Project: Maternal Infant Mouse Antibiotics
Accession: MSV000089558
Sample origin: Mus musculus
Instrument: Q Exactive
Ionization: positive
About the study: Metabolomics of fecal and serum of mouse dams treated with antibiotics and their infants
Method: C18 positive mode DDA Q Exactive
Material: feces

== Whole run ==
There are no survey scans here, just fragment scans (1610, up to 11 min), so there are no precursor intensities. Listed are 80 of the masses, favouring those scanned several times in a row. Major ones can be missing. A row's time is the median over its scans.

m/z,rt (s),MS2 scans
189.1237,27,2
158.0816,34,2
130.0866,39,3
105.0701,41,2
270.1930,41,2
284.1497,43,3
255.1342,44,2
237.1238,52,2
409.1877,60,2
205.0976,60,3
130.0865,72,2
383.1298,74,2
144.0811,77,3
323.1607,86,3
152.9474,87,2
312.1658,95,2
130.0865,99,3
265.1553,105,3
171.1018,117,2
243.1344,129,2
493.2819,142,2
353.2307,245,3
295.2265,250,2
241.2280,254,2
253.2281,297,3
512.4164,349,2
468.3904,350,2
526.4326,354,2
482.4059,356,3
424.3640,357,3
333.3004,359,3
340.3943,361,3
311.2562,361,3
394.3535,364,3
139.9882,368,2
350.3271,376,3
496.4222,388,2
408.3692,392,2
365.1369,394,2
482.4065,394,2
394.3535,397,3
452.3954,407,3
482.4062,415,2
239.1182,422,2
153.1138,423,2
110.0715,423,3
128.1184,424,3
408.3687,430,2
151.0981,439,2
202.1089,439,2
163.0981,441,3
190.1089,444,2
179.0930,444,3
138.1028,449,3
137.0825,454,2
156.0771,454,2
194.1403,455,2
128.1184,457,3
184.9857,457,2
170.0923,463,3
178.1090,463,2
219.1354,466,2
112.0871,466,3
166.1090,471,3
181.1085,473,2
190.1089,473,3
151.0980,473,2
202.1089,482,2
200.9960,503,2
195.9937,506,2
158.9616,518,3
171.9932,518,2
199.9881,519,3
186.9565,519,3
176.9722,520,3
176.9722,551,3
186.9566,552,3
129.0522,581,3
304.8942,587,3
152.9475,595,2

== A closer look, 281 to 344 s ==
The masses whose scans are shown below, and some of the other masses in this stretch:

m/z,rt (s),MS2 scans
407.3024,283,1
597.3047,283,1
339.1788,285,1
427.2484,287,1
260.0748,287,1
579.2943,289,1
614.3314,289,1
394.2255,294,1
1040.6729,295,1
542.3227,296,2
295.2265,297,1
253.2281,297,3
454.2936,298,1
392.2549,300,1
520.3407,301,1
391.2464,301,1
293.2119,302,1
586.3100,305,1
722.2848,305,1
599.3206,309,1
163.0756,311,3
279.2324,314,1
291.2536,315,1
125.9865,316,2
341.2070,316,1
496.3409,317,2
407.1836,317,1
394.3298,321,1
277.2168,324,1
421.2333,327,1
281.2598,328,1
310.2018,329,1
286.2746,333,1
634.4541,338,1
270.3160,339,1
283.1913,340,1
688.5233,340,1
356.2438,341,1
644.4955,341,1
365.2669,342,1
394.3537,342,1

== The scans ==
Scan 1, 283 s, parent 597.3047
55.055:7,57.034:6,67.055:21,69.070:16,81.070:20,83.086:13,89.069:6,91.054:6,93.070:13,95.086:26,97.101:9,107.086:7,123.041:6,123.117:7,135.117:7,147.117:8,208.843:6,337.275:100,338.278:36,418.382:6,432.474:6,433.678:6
Tentatively the lipid LPI 18:2 (C27H49O12P, [M+H]+).
Annotated peaks:
  55.055 C4H7+
  57.034 C3H5O+
  67.055 C5H7+
  69.070 C5H9+
  81.070 C6H9+
  83.086 C6H11+
  91.054 C7H7+
  93.070 C7H9+
  95.086 C7H11+
  97.101 C7H13+
  107.086 C8H11+
  123.117 C9H15+
  135.117 C10H15+
  147.117 C11H15+
  337.275 C21H37O3+

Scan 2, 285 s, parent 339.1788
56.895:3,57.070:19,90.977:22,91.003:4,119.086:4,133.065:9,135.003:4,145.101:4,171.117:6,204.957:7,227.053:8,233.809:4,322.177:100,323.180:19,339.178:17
Best ion formula, uncertain: C16H28NaO6+. This ion alone may not settle the call.

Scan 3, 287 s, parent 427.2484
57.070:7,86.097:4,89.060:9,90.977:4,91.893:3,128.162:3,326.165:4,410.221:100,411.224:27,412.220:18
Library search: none. Ranked ion formulas (unconfirmed): C18H39N2O7S+, score 0.08. Neutral losses: NH3 to 410.221. Small ions: 89.060 C4H9O2+.

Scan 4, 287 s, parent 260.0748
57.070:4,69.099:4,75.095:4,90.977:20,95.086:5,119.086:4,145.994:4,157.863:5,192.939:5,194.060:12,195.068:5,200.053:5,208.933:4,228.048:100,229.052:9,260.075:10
C14H14NO2S+; most likely C14H13NO2S as [M+H]+. No structure assigned.
Annotated peaks:
  119.086 C9H11+ (loss of C5H3NO2S)
  194.060 C13H8NO+
  200.053 C12H10NS+ (loss of C2H4O2)
  228.048 C13H10NOS+ (loss of CH4O)
  260.075 precursor
Ranked candidates for C14H13NO2S [M+H]+:
  COC(=O)c1ccccc1Nc1ccccc1S (in silico) (0.12)
  something else (0.88)

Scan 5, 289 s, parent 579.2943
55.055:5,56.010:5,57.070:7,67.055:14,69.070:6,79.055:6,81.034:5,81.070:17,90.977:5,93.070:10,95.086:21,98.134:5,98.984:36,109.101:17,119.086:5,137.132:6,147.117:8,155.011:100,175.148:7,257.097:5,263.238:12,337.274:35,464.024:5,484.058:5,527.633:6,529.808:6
Best ion formula, uncertain: C27H48O11P+. Class: Glycerophospholipids.
Annotated peaks:
  55.055 C4H7+
  57.070 C4H9+
  67.055 C5H7+
  69.070 C5H9+
  79.055 C6H7+
  81.034 C5H5O+
  81.070 C6H9+
  93.070 C7H9+
  95.086 C7H11+
  98.984 H4O4P+
  109.101 C8H13+
  119.086 C9H11+
  137.132 C10H17+
  147.117 C11H15+
  155.011 C3H8O5P+
  175.148 C13H19+
  257.097 C19H13O+
  263.238 C18H31O+
  337.274 C21H37O3+

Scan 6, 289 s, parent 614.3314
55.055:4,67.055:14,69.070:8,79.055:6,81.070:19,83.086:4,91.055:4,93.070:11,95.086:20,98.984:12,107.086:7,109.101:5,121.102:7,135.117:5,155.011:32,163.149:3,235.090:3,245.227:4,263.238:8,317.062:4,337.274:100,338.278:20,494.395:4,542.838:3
Tentatively the lipid LPI 18:2 (C27H49O12P, [M+NH4]+).
Annotated peaks:
  67.055 C5H7+
  69.070 C5H9+
  79.055 C6H7+
  81.070 C6H9+
  83.086 C6H11+
  93.070 C7H9+
  95.086 C7H11+
  98.984 H4O4P+
  107.086 C8H11+
  109.101 C8H13+
  121.102 C9H13+
  135.117 C10H15+
  155.011 C3H8O5P+
  245.227 C18H29+
  263.238 C18H31O+
  337.274 C21H37O3+

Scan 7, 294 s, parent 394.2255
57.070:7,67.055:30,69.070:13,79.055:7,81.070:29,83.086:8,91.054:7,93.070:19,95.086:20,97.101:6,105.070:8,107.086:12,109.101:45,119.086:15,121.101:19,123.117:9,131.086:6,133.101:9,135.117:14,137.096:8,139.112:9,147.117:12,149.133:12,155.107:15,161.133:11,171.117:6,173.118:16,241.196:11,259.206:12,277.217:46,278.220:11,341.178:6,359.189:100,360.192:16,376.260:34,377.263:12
C18H36NO6S+; most likely C18H32O6S as [M+NH4]+. No structure assigned.
Annotated peaks:
  57.070 C4H9+
  67.055 C5H7+
  69.070 C5H9+
  79.055 C6H7+
  81.070 C6H9+
  83.086 C6H11+
  91.054 C7H7+
  93.070 C7H9+
  95.086 C7H11+
  97.101 C7H13+
  105.070 C8H9+
  107.086 C8H11+
  109.101 C8H13+
  119.086 C9H11+
  121.101 C9H13+
  123.117 C9H15+
  131.086 C10H11+
  133.101 C10H13+
  135.117 C10H15+
  137.096 C9H13O+
  139.112 C9H15O+
  147.117 C11H15+
  149.133 C11H17+
  155.107 C9H15O2+
  161.133 C12H17+
  171.117 C13H15+
  173.118 C9H17O3+
  341.178 C18H29O4S+ (loss of 2 H2O + NH3)
  359.189 C18H31O5S+ (loss of H2O + NH3)

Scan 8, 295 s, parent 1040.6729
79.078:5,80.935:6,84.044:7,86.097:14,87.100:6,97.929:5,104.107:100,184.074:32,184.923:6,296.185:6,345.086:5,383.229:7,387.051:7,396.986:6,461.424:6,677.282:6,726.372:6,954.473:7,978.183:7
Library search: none. No confident formula. Small ions: 104.107 C5H14NO+, 86.097 C5H12N+, 84.044 C4H6NO+. Often a marker: 104.107 (choline); isomers are possible.

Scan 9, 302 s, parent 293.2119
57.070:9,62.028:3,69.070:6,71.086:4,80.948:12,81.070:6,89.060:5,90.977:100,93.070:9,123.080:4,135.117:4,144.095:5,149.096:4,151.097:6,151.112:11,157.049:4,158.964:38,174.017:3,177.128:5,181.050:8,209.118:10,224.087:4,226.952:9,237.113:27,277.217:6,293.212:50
Composition C18H29O3+; not identified further. A better scan would help confirm this. Much of the strong signal is not assigned to this ion.

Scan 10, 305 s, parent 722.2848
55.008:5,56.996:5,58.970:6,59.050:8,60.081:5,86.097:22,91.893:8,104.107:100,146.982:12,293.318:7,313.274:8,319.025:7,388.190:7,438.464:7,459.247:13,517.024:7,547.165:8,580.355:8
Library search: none. No confident formula. Small ions: 104.107 C5H14NO+, 86.097 C5H12N+, 60.081 C3H10N+, 59.050 C3H7O+. Often a marker: 104.107 (choline), 86.097 (leucine or isoleucine immonium); isomers are possible.

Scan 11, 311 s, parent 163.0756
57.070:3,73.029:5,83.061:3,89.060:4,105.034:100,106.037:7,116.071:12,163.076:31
Composition C10H11O2+; not identified further. A better scan would help confirm this.
Annotated peaks:
  73.029 C3H5O2+ (loss of C7H6)
  105.034 C7H5O+ (loss of C3H6O)
  163.076 precursor
Ranked candidates for C10H10O2 [M+H]+:
  Benzoylacetone, CC(=O)CC(=O)c1ccccc1 (0.35)
  Allyl benzoate, C=CCOC(=O)c1ccccc1 (0.16)
  something else (0.49)

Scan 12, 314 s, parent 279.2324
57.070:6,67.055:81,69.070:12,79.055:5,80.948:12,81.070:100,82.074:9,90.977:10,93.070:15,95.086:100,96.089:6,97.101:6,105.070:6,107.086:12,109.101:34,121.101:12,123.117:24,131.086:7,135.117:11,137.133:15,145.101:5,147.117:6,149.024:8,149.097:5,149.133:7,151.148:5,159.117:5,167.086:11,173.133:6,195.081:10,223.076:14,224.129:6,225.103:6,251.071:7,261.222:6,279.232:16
Tentatively the lipid FA 18:2;O (C18H32O3, [M+H-H2O]+).
Annotated peaks:
  57.070 C4H9+
  67.055 C5H7+
  69.070 C5H9+
  79.055 C6H7+
  81.070 C6H9+ (loss of C12H22O2)
  93.070 C7H9+ (loss of C11H22O2)
  95.086 C7H11+ (loss of C11H20O2)
  97.101 C7H13+ (loss of C11H18O2)
  105.070 C8H9+ (loss of C10H22O2)
  107.086 C8H11+ (loss of C10H20O2)
  109.101 C8H13+ (loss of C10H18O2)
  121.101 C9H13+ (loss of C9H18O2)
  123.117 C9H15+ (loss of C9H16O2)
  131.086 C10H11+
  135.117 C10H15+ (loss of C8H16O2)
  137.133 C10H17+ (loss of C8H14O2)
  145.101 C11H13+
  147.117 C11H15+ (loss of C7H16O2)
  149.097 C10H13O+ (loss of C8H18O)
  149.133 C11H17+ (loss of C7H14O2)
  151.148 C11H19+ (loss of C7H12O2)
  261.222 C18H29O+ (loss of H2O)
  279.232 precursor

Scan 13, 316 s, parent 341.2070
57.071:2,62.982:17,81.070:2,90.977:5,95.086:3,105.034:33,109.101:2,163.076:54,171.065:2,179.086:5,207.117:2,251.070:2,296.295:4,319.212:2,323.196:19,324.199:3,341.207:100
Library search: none. Ranked ion formulas (unconfirmed): C17H29N2O5+, score 0.77. The first would be C17H28N2O5 as [M+H]+. Assuming C17H29N2O5+: assigned product ions: 323.196 C17H27N2O4+, 207.117 C16H15+, 179.086 C14H11+, 171.065 C8H11O4+, 163.076 C10H11O2+, 109.101 C8H13+, 105.034 C7H5O+, 95.086 C7H11+, 81.070 C6H9+, 57.071 C4H9+. Neutral losses: H2O to 323.196.

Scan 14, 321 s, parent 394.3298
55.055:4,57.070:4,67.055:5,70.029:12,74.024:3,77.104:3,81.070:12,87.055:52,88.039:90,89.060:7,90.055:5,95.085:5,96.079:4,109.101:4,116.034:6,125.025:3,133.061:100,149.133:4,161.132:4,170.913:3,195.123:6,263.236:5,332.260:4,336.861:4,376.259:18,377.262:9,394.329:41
Composition C22H45NNaO3+; not identified further. This ion alone may not settle the call.

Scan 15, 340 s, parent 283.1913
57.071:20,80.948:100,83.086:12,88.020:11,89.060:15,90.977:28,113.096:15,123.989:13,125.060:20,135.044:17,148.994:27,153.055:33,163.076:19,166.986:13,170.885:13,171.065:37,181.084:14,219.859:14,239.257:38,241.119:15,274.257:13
Best ion formula, uncertain: C16H27O4+. A better scan would help confirm this. Much of the strong signal is not assigned to this ion.

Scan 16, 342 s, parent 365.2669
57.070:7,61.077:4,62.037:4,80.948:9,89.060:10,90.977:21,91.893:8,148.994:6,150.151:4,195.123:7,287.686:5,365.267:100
Best ion formula, uncertain: C20H38NaO4+. This ion alone may not settle the call.

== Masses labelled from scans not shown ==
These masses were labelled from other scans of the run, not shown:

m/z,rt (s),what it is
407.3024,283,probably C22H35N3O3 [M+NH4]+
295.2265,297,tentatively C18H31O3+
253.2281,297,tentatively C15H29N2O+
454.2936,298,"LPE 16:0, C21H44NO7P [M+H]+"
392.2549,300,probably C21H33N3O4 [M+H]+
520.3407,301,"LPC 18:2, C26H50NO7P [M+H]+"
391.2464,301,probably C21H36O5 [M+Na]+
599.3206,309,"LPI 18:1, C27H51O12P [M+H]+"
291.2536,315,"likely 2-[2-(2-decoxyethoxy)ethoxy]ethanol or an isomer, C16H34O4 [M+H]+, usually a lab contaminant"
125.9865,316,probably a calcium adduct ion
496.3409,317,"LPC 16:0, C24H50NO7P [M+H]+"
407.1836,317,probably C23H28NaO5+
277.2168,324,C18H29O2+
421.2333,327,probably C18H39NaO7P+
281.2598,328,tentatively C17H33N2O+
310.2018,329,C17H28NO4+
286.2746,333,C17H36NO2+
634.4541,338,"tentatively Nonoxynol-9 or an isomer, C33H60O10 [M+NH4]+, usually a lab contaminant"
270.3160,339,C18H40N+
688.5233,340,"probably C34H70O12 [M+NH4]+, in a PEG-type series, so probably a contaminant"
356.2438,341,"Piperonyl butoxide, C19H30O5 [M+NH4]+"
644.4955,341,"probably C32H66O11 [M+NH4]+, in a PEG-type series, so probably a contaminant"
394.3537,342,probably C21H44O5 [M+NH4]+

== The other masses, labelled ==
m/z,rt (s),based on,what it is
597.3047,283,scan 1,"tentatively LPI 18:2, C27H49O12P [M+H]+"
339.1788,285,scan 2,tentatively C16H28NaO6+
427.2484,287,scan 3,unassigned
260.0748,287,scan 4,probably C14H13NO2S [M+H]+
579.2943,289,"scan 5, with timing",probably [M+H-H2O]+ of the molecule that gives 614.3314 (tentatively LPI 18:2)
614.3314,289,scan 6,"tentatively LPI 18:2, C27H49O12P [M+NH4]+"
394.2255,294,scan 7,probably C18H32O6S [M+NH4]+
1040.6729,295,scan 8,unassigned
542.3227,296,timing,probably [M+Na]+ of the molecule that gives 520.3407 (LPC 18:2)
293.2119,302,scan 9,probably C18H29O3+ (the spectrum may be mixed)
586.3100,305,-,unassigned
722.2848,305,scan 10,unassigned
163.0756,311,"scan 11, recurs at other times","probably C10H11O2+ (perhaps background, or a peak's tail)"
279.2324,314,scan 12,"tentatively FA 18:2;O, C18H32O3 [M+H-H2O]+"
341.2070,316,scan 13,unassigned
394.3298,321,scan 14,probably C22H45NNaO3+
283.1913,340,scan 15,tentatively C16H27O4+ (the spectrum may be mixed)
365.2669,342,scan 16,tentatively C20H38NaO4+

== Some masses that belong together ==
- At 289 s, 2 masses probably come from one molecule, tentatively LPI 18:2 (C27H49O12P): 614.3314 [M+NH4]+ and 579.2943 [M+H-H2O]+.
- At 301 s, 2 masses probably come from one molecule, LPC 18:2 (C26H50NO7P): 520.3407 [M+H]+ and 542.3227 [M+Na]+.